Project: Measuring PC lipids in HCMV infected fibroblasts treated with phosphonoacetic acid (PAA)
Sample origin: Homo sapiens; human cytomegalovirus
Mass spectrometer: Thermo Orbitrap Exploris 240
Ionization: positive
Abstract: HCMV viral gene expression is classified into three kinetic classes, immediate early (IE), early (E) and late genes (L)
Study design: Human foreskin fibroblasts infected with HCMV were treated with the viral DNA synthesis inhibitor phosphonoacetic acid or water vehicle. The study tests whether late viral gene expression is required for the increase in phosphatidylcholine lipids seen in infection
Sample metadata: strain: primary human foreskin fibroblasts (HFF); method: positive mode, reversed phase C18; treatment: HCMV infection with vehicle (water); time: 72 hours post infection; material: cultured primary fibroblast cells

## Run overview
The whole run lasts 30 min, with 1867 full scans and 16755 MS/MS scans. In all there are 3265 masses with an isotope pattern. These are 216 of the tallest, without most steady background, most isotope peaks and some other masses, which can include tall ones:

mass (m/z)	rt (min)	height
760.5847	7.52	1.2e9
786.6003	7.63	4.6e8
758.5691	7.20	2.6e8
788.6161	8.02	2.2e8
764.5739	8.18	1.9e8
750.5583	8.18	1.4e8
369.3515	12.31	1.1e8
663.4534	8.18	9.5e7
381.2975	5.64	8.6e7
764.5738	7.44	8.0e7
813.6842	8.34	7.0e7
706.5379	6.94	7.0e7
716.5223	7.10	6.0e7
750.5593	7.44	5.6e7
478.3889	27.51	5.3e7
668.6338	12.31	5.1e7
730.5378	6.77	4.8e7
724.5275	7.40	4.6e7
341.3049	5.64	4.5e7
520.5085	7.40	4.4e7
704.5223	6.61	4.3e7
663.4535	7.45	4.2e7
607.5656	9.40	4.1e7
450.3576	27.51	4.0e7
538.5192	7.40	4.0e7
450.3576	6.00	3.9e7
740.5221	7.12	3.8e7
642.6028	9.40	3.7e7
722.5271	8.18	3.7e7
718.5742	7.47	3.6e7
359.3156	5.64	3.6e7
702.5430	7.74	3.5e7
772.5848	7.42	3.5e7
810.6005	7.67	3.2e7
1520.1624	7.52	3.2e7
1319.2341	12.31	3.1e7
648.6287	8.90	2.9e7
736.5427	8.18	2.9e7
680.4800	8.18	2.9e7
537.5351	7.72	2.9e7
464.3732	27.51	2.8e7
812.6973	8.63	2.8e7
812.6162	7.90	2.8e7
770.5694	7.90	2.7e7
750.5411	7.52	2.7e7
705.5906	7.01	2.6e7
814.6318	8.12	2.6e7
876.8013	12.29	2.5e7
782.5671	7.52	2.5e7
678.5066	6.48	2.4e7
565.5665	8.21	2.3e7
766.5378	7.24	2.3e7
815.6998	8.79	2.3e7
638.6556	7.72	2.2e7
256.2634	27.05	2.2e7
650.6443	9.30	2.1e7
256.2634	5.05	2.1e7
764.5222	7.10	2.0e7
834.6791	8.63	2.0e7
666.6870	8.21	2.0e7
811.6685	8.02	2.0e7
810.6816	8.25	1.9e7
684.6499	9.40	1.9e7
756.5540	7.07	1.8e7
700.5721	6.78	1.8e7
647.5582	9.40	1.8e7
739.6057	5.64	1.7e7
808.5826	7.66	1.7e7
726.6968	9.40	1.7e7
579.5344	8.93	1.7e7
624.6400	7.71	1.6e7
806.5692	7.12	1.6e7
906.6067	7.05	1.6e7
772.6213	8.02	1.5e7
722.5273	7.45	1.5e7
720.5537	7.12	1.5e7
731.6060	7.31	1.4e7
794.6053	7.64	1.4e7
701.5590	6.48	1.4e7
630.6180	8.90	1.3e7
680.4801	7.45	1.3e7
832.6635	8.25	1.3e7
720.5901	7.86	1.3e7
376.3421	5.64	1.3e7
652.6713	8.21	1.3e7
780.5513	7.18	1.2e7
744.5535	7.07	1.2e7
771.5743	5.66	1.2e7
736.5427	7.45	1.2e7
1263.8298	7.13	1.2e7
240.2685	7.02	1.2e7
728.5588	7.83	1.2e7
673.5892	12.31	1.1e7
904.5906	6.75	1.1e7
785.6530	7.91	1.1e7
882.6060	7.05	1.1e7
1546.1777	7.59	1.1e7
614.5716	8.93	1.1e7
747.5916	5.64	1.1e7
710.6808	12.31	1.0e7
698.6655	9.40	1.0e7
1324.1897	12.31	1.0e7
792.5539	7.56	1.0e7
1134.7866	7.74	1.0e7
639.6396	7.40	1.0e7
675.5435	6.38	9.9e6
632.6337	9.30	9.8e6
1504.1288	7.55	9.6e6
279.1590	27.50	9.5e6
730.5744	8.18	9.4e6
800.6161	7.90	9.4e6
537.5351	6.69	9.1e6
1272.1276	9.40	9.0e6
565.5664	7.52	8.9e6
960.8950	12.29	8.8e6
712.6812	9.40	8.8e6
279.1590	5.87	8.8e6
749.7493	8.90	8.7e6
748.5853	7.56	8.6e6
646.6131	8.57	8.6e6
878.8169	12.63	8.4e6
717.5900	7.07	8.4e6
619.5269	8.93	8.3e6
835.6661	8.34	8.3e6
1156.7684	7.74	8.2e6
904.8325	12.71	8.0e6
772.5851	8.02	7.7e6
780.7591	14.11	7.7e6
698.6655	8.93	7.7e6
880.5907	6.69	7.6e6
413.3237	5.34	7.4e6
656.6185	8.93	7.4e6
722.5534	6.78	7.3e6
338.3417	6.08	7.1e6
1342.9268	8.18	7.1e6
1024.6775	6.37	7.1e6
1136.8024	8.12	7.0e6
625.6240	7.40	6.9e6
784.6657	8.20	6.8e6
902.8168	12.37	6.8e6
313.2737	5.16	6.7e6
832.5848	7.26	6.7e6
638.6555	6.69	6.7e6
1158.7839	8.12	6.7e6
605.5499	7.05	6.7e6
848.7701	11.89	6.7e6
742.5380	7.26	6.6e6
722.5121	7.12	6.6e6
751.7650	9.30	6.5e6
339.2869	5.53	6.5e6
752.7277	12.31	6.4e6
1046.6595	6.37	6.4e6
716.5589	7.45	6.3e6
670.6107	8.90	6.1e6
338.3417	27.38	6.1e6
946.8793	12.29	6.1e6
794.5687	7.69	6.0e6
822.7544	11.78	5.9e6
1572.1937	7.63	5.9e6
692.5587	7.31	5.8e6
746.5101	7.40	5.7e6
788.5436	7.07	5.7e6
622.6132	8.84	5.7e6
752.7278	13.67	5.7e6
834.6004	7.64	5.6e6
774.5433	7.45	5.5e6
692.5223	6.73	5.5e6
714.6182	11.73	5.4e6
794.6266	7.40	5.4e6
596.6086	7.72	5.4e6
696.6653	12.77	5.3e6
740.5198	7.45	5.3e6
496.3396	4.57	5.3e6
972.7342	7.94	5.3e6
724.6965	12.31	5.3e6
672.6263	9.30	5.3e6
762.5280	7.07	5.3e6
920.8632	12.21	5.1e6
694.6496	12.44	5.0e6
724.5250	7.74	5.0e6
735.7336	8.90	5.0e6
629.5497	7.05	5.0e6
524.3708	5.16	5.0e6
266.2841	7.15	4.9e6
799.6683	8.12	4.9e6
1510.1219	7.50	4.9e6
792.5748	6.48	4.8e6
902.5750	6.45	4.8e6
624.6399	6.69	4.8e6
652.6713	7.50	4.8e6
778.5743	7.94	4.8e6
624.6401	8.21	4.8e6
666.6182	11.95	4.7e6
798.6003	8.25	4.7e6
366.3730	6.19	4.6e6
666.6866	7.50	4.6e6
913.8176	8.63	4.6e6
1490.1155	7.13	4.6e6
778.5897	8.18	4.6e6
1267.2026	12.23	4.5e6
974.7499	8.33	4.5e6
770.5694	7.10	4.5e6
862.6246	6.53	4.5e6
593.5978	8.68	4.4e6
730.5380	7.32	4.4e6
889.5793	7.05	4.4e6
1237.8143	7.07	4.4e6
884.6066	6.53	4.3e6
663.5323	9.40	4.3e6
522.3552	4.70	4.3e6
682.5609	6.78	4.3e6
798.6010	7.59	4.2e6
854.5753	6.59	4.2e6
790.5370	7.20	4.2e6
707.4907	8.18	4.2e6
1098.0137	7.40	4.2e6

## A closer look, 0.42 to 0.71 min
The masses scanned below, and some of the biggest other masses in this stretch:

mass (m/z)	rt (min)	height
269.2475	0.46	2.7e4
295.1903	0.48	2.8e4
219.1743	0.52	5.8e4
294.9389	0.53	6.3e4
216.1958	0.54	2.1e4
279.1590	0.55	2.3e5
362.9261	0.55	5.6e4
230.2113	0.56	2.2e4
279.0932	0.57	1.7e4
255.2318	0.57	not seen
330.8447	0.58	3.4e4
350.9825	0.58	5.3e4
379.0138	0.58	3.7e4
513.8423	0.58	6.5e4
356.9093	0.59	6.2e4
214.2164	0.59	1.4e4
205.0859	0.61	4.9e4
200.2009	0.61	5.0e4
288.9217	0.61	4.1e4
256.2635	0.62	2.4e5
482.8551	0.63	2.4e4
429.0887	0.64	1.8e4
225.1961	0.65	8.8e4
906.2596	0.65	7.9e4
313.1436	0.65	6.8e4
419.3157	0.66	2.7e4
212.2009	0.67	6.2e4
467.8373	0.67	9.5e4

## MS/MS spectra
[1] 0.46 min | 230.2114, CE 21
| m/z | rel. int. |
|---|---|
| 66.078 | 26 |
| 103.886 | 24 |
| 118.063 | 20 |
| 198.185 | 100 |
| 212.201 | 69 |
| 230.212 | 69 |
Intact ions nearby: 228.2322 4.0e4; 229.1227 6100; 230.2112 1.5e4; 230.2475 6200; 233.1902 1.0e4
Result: Ion formula C13H28NO2+; adduct and structure open.
Peak assignments:
- 198.185 C12H24NO+ (CH4O lost)
- 212.201 C13H26NO+ (H2O lost)
- 230.212 C13H28NO2+ precursor

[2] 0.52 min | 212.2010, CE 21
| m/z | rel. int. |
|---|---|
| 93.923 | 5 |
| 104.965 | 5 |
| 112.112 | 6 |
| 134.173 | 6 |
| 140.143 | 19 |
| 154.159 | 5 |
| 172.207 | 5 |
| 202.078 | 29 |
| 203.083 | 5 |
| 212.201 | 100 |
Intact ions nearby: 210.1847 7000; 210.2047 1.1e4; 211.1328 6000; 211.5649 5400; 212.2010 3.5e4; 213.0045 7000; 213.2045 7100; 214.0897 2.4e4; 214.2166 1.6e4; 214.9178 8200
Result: Tentative composition C13H26NO+.

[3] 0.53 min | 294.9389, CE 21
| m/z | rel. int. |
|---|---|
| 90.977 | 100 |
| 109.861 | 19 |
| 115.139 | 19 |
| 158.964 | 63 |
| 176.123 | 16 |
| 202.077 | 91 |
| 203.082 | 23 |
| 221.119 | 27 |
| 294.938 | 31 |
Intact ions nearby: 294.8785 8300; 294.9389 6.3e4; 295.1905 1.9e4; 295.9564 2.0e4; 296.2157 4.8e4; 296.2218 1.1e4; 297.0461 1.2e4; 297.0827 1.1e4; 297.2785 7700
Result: Reads as salt cluster ion.

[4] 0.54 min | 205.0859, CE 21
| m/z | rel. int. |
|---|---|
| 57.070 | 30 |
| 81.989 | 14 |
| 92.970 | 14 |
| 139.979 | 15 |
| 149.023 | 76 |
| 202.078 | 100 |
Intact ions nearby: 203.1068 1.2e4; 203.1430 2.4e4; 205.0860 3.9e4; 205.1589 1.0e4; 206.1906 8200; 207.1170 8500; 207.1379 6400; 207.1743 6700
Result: Tentative composition C12H13O3+.

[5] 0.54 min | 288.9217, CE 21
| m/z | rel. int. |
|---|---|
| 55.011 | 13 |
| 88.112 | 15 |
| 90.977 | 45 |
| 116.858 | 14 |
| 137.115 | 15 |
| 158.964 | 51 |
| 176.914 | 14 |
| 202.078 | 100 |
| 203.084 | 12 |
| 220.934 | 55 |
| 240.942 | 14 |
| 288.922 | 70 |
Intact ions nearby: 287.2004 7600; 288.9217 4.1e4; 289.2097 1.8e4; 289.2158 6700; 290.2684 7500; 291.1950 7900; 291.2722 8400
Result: Reads as inorganic or metal-containing ion.

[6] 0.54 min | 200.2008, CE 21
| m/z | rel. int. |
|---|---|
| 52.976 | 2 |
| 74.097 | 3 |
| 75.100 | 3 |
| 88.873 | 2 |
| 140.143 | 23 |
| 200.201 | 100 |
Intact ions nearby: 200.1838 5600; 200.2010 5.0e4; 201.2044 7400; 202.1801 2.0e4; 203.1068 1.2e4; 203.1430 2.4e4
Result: C12H26NO+; most likely C12H25NO as [M+H]+. No structure assigned.
Peak assignments:
- 74.097 C4H12N+ (C8H14O lost)
- 140.143 C9H18N+ (C3H8O lost)
- 200.201 C12H26NO+ precursor

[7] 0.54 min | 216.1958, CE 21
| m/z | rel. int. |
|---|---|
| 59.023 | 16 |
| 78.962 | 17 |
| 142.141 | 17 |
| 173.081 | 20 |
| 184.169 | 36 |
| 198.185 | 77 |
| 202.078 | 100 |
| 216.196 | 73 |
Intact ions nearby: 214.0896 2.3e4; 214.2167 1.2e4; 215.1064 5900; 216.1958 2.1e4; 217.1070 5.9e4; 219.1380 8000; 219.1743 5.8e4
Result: Ion formula C12H26NO2+; adduct and structure open.

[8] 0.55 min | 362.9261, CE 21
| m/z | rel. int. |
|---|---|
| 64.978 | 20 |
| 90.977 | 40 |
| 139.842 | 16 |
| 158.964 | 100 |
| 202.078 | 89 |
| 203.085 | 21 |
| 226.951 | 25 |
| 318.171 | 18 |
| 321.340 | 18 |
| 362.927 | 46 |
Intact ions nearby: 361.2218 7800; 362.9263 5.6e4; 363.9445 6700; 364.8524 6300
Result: Reads as salt cluster ion.

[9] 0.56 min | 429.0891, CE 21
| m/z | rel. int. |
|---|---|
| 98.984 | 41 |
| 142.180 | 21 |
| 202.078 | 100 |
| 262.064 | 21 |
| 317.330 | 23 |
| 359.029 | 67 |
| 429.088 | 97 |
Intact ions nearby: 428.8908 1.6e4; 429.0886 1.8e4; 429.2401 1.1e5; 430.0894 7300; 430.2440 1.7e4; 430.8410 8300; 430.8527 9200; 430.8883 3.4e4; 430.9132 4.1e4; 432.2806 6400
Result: Reads as siloxane background ion. This scan alone may not settle the call. The spectrum may be mixed.

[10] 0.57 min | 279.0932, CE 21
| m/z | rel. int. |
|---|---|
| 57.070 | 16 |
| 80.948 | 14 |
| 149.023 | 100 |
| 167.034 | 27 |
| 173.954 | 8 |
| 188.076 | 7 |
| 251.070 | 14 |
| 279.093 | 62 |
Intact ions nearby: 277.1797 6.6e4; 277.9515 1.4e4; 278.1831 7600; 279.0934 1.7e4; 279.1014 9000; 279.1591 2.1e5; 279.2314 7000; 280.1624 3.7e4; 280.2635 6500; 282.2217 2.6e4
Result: Tentative composition C18H16OP+. The call may need more than this one scan. Some main peaks are unassigned, so the spectrum may be mixed. The spectrum may be mixed.

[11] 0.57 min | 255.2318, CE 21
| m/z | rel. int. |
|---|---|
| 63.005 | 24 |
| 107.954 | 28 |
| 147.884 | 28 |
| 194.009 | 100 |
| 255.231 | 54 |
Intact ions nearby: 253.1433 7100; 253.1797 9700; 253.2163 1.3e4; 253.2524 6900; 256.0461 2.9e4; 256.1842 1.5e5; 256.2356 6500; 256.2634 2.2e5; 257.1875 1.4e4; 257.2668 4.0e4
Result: Tentative composition C16H31O2+. Some main peaks are unassigned, so the spectrum may be mixed.

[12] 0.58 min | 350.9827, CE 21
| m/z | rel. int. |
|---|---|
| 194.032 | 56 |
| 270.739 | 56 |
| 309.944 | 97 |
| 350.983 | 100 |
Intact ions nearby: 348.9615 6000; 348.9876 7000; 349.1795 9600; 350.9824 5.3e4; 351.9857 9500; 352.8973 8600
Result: Reads as inorganic or metal-containing ion. This scan alone may not settle the call.

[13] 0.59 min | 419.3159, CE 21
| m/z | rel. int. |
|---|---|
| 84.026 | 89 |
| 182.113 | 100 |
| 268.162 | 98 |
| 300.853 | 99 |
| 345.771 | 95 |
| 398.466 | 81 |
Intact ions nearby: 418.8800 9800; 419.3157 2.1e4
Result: Tentative composition C26H43O4+. This scan alone may not settle the call. Some main peaks are unassigned, so the spectrum may be mixed.

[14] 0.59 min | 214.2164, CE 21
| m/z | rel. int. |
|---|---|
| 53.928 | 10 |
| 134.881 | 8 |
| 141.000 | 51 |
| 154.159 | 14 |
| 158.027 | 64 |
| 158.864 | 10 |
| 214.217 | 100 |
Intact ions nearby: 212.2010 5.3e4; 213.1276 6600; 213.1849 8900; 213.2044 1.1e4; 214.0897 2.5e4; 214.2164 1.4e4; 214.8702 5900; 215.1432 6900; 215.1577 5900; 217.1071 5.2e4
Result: Tentative composition C13H28NO+. The spectrum may be mixed.

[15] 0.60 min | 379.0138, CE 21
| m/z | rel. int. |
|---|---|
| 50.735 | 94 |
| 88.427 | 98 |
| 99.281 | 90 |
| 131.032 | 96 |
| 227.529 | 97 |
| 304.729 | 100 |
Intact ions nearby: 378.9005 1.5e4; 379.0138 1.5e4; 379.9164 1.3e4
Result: Reads as inorganic or metal-containing ion. This scan alone may not settle the call. The spectrum may be mixed.

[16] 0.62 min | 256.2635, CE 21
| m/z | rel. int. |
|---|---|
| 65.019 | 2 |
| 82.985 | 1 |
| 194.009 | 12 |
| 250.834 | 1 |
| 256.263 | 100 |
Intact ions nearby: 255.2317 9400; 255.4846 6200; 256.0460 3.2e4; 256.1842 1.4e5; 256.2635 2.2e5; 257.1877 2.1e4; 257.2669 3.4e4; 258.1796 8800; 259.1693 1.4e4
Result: Tentative composition C16H34NO+.

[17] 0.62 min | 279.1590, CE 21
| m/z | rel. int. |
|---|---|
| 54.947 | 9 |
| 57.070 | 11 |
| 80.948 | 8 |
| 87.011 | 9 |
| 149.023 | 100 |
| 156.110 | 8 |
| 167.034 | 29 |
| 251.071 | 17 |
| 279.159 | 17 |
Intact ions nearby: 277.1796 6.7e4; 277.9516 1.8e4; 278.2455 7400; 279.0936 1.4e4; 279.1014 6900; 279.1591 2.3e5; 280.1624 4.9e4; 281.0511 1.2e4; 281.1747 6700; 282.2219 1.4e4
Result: [M+H]+ of C16H22O4; best candidate, uncertain: MEHP, CCCCC(CC)COC(=O)c1ccccc1C(=O)O. Class: Benzene and substituted derivatives.
Structure candidates for C16H22O4 [M+H]+, most likely first:
- MEHP, CCCCC(CC)COC(=O)c1ccccc1C(=O)O: 0.64
- Octyl hydrogen phthalate, CCCCCCCCOC(=O)c1ccccc1C(=O)O: 0.04
- none of these: 0.32
Peak assignments:
- 57.070 C4H9+
- 149.023 C8H5O3+ (C8H18O lost)
- 167.034 C8H7O4+ (C8H16 lost)
- 279.159 C16H23O4+ precursor

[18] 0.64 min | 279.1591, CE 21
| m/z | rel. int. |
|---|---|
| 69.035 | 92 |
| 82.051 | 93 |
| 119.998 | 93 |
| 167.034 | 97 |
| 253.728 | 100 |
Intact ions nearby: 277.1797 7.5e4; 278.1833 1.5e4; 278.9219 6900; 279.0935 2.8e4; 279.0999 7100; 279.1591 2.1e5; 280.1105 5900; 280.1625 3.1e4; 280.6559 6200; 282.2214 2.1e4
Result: Ion formula C16H23O4+; adduct and structure open. This scan alone may not settle the call. Some main peaks are unassigned, so the spectrum may be mixed.

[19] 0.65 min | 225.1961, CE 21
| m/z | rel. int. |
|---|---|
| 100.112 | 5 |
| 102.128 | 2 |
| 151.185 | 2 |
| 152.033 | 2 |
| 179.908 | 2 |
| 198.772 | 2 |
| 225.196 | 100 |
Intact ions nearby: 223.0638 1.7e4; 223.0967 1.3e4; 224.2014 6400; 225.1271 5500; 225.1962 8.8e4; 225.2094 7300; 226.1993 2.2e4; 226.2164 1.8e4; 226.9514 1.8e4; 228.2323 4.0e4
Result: [M+H]+ of C13H24N2O; best candidate, uncertain: Dicyclohexylurea, O=C(NC1CCCCC1)NC1CCCCC1.

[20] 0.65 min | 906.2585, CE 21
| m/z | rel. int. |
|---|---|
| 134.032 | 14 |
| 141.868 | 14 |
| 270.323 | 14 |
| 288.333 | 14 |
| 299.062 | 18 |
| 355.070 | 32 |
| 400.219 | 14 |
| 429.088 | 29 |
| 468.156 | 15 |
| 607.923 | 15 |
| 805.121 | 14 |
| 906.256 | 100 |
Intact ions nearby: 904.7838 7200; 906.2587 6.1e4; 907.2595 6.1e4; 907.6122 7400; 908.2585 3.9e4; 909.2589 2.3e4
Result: Reads as siloxane background ion. This scan alone may not settle the call.

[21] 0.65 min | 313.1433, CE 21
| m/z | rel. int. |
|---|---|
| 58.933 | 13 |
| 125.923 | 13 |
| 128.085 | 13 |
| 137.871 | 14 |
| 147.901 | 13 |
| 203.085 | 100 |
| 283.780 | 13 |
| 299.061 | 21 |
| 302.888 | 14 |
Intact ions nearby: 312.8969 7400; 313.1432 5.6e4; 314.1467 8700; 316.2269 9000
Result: Tentative composition C19H21O4+. Some main peaks are unassigned, so the spectrum may be mixed.

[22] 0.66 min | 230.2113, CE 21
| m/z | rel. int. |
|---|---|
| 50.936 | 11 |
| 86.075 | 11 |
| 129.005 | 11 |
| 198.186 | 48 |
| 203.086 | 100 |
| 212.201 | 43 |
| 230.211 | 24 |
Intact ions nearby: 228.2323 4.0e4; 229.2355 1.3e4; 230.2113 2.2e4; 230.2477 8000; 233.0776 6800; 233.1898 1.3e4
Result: Tentative composition C13H28NO2+.

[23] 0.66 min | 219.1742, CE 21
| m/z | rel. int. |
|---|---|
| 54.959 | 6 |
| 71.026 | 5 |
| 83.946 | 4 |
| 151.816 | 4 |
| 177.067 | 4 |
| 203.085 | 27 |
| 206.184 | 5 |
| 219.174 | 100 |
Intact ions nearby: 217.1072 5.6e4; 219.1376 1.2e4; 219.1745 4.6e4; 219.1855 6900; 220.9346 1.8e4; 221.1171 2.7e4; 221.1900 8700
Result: Ion formula C15H23O+; adduct and structure open. This scan alone may not settle the call.

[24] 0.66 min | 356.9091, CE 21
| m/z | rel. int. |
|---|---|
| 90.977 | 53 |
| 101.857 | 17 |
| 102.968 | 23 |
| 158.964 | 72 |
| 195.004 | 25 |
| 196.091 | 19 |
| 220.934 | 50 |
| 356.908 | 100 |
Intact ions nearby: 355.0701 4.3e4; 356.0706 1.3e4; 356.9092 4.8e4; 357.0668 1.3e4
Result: Reads as inorganic or metal-containing ion.

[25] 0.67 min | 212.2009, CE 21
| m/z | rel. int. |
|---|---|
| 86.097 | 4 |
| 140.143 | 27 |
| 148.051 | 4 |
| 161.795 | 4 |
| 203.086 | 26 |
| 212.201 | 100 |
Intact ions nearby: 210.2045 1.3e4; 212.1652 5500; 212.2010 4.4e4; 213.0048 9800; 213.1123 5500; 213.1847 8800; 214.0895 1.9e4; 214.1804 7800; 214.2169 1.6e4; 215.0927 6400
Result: Tentative composition C13H26NO+.

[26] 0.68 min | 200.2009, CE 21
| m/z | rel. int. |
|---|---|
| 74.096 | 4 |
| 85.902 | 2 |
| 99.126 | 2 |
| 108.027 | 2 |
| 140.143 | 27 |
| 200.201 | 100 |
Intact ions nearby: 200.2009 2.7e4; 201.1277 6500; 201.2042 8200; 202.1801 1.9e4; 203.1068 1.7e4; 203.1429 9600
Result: C12H26NO+; most likely C12H25NO as [M+H]+. No structure assigned.
Peak assignments:
- 74.096 C4H12N+ (C8H14O lost)
- 140.143 C9H18N+ (C3H8O lost)
- 200.201 C12H26NO+ precursor

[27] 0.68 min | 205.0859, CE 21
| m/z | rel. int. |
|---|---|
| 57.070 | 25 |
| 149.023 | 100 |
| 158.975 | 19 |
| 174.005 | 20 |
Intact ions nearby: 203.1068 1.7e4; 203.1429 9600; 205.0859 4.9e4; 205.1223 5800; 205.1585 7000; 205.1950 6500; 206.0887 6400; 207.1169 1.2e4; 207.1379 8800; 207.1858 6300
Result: Ion formula C12H13O3+; adduct and structure open.
Peak assignments:
- 57.070 C4H9+ (C8H4O3 lost)
- 149.023 C8H5O3+ (C4H8 lost)

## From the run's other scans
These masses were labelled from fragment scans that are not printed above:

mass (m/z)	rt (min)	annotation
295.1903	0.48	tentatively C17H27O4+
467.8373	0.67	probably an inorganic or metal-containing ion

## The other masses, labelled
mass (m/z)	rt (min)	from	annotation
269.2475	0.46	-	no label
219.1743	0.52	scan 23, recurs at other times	probably C15H23O+ (perhaps background, or a peak's tail)
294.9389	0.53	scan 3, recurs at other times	probably a salt cluster ion (perhaps background, or a peak's tail)
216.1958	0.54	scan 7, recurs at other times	probably C12H26NO2+ (perhaps background, or a peak's tail)
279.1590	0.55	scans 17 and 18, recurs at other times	tentatively MEHP, C16H22O4 [M+H]+, usually a lab contaminant (perhaps background, or a peak's tail)
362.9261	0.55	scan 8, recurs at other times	probably a salt cluster ion (perhaps background, or a peak's tail)
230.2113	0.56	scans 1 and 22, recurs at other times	C13H28NO2+ (perhaps background, or a peak's tail)
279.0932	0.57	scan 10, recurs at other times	tentatively C18H16OP+ (the spectrum may be mixed) (perhaps background, or a peak's tail)
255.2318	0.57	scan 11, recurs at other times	tentatively C16H31O2+ (the spectrum may be mixed) (not in the survey scan, so doubtful) (perhaps background, or a peak's tail)
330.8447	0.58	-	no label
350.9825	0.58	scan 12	probably an inorganic or metal-containing ion
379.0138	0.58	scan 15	probably an inorganic or metal-containing ion
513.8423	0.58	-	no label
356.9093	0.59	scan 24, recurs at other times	probably an inorganic or metal-containing ion (perhaps background, or a peak's tail)
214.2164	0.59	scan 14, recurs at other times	tentatively C13H28NO+ (the spectrum may be mixed) (perhaps background, or a peak's tail)
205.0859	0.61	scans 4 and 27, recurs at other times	tentatively C12H13O3+ (perhaps background, or a peak's tail)
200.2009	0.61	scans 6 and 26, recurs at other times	probably C12H25NO [M+H]+ (perhaps background, or a peak's tail)
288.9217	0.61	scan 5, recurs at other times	probably an inorganic or metal-containing ion (perhaps background, or a peak's tail)
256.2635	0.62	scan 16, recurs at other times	tentatively C16H34NO+ (perhaps background, or a peak's tail)
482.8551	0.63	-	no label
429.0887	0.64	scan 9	probably a siloxane background ion
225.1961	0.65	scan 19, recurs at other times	tentatively Dicyclohexylurea, C13H24N2O [M+H]+, usually a lab contaminant (perhaps background, or a peak's tail)
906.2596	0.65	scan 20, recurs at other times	probably a siloxane background ion (perhaps background, or a peak's tail)
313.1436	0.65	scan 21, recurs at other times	tentatively C19H21O4+ (the spectrum may be mixed) (perhaps background, or a peak's tail)
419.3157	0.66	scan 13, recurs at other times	tentatively C26H43O4+ (the spectrum may be mixed) (perhaps background, or a peak's tail)
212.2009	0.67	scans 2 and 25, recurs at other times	tentatively C13H26NO+ (perhaps background, or a peak's tail)